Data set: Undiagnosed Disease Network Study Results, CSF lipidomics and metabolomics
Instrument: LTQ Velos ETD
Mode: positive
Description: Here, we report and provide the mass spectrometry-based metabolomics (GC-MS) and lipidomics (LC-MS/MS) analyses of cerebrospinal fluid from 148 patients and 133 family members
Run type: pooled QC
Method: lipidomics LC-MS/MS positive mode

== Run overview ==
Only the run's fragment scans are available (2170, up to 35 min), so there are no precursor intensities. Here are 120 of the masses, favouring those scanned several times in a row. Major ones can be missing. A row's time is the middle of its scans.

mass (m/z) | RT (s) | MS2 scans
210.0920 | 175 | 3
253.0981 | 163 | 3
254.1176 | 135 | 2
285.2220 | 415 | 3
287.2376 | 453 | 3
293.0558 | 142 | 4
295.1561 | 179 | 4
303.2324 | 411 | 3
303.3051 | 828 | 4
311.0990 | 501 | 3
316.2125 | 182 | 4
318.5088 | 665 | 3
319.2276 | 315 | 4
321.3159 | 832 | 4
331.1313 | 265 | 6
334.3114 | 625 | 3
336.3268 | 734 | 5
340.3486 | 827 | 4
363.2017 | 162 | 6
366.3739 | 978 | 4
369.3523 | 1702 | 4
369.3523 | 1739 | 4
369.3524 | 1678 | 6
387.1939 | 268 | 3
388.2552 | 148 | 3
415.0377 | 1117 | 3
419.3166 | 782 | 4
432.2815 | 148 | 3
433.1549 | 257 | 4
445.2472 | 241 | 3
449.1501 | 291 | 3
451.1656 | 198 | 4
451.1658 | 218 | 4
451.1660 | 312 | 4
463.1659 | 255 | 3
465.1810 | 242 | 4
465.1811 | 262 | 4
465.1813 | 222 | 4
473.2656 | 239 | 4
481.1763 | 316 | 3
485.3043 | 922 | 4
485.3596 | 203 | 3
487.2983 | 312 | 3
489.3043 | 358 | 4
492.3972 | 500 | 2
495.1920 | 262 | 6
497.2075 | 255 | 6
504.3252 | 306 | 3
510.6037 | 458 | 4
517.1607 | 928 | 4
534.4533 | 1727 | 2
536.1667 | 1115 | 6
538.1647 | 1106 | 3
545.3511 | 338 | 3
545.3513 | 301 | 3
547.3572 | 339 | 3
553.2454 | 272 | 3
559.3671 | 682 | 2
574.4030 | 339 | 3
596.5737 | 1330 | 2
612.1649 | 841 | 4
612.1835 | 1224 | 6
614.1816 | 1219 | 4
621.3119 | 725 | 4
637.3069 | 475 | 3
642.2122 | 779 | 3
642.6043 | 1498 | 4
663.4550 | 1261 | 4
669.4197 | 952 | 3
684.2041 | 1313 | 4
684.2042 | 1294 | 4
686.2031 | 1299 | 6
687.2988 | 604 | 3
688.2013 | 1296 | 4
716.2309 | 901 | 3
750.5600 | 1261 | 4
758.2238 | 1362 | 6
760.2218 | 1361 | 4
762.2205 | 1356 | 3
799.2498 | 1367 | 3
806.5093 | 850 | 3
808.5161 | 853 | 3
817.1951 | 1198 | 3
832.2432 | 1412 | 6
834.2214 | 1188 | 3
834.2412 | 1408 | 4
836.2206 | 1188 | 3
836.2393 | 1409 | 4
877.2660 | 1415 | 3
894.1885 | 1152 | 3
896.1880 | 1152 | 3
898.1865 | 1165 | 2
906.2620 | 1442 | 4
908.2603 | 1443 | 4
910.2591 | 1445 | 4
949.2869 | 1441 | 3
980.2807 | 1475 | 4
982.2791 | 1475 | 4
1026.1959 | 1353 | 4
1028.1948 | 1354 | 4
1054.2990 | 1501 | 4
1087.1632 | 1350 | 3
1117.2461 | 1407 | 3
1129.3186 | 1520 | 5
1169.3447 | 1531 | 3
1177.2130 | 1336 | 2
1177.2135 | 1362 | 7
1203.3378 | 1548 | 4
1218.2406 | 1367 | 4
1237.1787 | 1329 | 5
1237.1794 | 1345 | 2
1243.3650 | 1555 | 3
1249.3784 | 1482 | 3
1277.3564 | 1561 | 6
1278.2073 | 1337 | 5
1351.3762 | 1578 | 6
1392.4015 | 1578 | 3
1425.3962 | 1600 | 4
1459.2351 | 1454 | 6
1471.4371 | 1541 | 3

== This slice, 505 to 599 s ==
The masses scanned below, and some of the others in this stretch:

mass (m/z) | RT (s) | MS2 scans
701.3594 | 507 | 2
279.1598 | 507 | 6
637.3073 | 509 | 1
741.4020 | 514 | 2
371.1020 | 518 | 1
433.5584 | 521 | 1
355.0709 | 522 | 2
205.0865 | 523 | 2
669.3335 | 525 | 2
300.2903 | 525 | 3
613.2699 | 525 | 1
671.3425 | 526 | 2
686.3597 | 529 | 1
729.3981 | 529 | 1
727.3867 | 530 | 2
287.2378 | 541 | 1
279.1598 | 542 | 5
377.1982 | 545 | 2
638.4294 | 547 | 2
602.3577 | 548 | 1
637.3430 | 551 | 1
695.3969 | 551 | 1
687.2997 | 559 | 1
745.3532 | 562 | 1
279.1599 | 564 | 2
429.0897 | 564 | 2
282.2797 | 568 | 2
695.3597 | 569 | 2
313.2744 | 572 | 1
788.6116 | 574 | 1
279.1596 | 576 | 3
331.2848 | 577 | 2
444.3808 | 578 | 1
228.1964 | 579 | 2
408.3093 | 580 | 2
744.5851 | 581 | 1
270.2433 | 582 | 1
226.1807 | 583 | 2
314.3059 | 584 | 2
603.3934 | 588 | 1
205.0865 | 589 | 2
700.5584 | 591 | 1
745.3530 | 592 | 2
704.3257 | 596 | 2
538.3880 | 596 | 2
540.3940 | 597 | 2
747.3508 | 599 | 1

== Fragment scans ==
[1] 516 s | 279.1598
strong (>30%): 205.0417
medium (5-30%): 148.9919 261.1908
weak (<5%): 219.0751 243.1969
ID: The ion is C16H23O4+. A better scan would help confirm this. Some main peaks are unassigned, so the spectrum may be mixed.

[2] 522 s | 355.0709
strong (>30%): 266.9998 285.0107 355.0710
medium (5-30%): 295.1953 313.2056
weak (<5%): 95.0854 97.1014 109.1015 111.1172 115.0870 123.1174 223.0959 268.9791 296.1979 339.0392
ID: Likely siloxane background ion.

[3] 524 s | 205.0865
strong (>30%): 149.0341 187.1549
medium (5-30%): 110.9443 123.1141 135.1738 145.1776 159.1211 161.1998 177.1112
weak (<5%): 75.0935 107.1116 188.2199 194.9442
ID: Best ion formula, uncertain: C12H13O3+. A better scan would help confirm this. Some main peaks are unassigned, so the spectrum may be mixed.

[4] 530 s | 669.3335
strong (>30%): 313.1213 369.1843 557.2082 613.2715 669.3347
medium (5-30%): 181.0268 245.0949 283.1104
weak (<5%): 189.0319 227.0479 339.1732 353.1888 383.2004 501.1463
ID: Formula candidates: C34H55O9P2+, score 0.20. Losses from the precursor: C4H8 to 613.2715.

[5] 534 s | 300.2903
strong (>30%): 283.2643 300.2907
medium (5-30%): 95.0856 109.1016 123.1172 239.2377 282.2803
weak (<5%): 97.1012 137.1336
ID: [M+H]+ of C18H37NO2; probably Palmitoylethanolamide, CCCCCCCCCCCCCCCC(=O)NCCO or a near isomer.
Peaks: 95.0856 C7H11+; 109.1016 C8H13+; 123.1172 C9H15+; 239.2377 C16H31O+ loss of C2H7NO; 282.2803 C18H36NO+ loss of H2O; 283.2643 C18H35O2+ loss of NH3; 300.2907 precursor

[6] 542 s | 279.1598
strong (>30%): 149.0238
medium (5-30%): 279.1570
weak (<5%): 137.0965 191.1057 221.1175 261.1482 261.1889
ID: Tentatively Dibutyl phthalate, CCCCOC(=O)c1ccccc1C(=O)OCCCC or a related isomer (C16H22O4, [M+H]+).
Peaks: 149.0238 C8H5O3+ loss of C8H18O; 279.1570 precursor

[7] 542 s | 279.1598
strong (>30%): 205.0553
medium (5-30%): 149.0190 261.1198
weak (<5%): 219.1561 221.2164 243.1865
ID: The ion is C16H23O4+. A better scan would help confirm this. Some main peaks are unassigned, so the spectrum may be mixed.

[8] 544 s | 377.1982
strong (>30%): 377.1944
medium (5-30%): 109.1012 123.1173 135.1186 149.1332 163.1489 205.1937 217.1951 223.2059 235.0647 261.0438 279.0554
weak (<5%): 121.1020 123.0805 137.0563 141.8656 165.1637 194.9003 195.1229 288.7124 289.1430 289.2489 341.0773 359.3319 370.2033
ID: Low-mass fragments fit 163.1489 C12H19+, 149.1332 C11H17+, 123.1173 C9H15+, 123.0805 C8H11O+, 121.1020 C9H13+, 109.1012 C8H13+.

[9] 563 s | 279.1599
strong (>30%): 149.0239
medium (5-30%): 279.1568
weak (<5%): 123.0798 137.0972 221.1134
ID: Likely formula C16H22O4 ([M+H]+, ion C16H23O4+).
Peaks: 149.0239 C8H5O3+ loss of C8H18O; 279.1568 precursor

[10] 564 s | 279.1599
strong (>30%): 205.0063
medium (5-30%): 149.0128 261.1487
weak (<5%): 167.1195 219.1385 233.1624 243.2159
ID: Best ion formula, uncertain: C16H23O4+. A better scan would help confirm this. Some main peaks are unassigned, so the spectrum may be mixed.

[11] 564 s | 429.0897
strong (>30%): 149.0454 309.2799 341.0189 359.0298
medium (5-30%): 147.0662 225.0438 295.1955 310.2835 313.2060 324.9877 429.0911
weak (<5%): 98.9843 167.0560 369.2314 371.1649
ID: Likely siloxane background ion.

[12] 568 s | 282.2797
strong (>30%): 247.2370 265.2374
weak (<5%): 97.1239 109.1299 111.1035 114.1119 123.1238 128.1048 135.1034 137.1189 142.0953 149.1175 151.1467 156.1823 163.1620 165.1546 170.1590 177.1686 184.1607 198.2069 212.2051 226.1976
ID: Best ion formula, uncertain: C18H36NO+.

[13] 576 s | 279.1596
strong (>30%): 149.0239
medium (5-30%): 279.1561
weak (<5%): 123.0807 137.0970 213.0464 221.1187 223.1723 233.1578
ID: Tentatively Dibutyl phthalate, CCCCOC(=O)c1ccccc1C(=O)OCCCC or a related isomer (C16H22O4, [M+H]+).
Peaks: 149.0239 C8H5O3+ loss of C8H18O

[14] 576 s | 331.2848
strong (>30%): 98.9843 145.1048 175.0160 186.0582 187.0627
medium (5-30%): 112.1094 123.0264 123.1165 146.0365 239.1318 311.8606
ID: Best ion formula, uncertain: C19H39O4+. A better scan would help confirm this.

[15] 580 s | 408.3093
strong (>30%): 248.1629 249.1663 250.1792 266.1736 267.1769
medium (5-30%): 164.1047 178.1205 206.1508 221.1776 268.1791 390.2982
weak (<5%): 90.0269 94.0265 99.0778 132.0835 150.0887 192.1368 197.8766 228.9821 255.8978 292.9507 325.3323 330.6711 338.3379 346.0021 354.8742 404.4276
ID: Best ion formula, uncertain: C22H43NNaO4+. Another ion of the same compound would help confirm this.
Peaks: 94.0265 C3H5NNaO+; 164.1047 C8H15NNaO+; 178.1205 C9H17NNaO+; 248.1629 C13H23NNaO2+ loss of C9H20O2; 250.1792 C13H25NNaO2+ loss of C9H18O2; 266.1736 C13H25NNaO3+ loss of C9H18O; 390.2982 C22H41NNaO3+ loss of H2O

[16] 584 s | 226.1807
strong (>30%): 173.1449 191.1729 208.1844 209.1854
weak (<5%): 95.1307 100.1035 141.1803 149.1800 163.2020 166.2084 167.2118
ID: The ion is C13H24NO2+. A better scan would help confirm this. Some main peaks are unassigned, so the spectrum may be mixed.

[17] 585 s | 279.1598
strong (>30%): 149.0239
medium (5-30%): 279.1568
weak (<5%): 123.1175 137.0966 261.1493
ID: Tentatively Dibutyl phthalate, CCCCOC(=O)c1ccccc1C(=O)OCCCC or a related isomer (C16H22O4, [M+H]+). Class: Benzene and substituted derivatives.
Peaks: 149.0239 C8H5O3+ loss of C8H18O; 279.1568 precursor

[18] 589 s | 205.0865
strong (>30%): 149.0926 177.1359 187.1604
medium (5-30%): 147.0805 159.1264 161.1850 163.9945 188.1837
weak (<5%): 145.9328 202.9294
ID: Best ion formula, uncertain: C12H13O3+. A better scan would help confirm this. Some main peaks are unassigned, so the spectrum may be mixed.

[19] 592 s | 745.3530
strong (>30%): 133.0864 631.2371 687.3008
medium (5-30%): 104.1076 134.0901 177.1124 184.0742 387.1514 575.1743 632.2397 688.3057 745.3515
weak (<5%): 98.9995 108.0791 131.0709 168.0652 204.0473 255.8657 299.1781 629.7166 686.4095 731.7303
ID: Low-mass fragments fit 133.0864 C6H13O3+, 104.1076 C5H14NO+.

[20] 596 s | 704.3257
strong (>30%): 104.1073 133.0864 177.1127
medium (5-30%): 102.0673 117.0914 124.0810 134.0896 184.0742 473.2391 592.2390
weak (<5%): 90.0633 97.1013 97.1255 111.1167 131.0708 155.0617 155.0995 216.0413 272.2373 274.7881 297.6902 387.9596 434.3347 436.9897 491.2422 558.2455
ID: Low-mass fragments fit 133.0864 C6H13O3+, 117.0914 C6H13O2+, 104.1073 C5H14NO+.

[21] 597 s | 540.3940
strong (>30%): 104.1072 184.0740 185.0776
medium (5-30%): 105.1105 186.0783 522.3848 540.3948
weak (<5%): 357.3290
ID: Losses from the precursor: H2O to 522.3848. Low-mass fragments fit 104.1072 C5H14NO+.

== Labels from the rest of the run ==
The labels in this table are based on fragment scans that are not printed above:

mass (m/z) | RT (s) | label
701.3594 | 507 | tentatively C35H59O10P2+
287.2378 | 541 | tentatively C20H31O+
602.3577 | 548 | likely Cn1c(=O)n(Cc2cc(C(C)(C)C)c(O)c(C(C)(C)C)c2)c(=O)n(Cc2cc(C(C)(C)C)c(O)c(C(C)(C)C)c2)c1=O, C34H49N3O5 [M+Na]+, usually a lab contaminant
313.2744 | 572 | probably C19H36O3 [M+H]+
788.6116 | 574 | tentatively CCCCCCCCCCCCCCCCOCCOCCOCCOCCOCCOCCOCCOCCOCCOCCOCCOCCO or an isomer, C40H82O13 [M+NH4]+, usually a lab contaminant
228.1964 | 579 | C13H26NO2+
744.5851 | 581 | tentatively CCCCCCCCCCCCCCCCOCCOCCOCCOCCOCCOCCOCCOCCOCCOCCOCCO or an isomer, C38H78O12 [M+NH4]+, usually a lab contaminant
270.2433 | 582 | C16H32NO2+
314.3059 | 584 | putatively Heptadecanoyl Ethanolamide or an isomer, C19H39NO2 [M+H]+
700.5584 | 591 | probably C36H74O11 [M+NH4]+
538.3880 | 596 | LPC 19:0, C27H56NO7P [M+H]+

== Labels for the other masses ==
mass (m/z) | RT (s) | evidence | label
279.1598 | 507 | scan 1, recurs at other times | probably C16H23O4+ (the spectrum may be mixed) (perhaps background, or a peak's tail)
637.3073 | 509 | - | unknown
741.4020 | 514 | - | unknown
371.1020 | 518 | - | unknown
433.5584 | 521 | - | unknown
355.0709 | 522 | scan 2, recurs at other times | probably a siloxane background ion (perhaps background, or a peak's tail)
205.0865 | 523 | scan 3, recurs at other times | tentatively C12H13O3+ (the spectrum may be mixed) (perhaps background, or a peak's tail)
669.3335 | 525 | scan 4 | unknown
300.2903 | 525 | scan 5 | likely Palmitoylethanolamide or an isomer, C18H37NO2 [M+H]+
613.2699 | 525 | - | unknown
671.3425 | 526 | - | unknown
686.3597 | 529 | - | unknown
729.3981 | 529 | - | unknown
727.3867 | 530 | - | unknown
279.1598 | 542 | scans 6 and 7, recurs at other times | tentatively Dibutyl phthalate or an isomer, C16H22O4 [M+H]+, usually a lab contaminant (perhaps background, or a peak's tail)
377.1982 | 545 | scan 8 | unknown
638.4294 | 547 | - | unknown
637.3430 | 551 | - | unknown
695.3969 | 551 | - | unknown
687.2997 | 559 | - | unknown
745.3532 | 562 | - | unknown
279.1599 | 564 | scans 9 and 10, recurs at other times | probably C16H22O4 [M+H]+ (perhaps background, or a peak's tail)
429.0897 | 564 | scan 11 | probably a siloxane background ion
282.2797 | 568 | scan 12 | tentatively C18H36NO+
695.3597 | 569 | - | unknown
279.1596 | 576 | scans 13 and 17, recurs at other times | tentatively Dibutyl phthalate or an isomer, C16H22O4 [M+H]+, usually a lab contaminant (perhaps background, or a peak's tail)
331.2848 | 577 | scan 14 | tentatively C19H39O4+
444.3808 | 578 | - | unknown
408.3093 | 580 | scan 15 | tentatively C22H43NNaO4+
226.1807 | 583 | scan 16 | probably C13H24NO2+ (the spectrum may be mixed)
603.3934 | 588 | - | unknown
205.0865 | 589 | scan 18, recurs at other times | tentatively C12H13O3+ (the spectrum may be mixed) (perhaps background, or a peak's tail)
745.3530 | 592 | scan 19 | unknown
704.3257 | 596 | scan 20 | unknown
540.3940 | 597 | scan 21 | unknown
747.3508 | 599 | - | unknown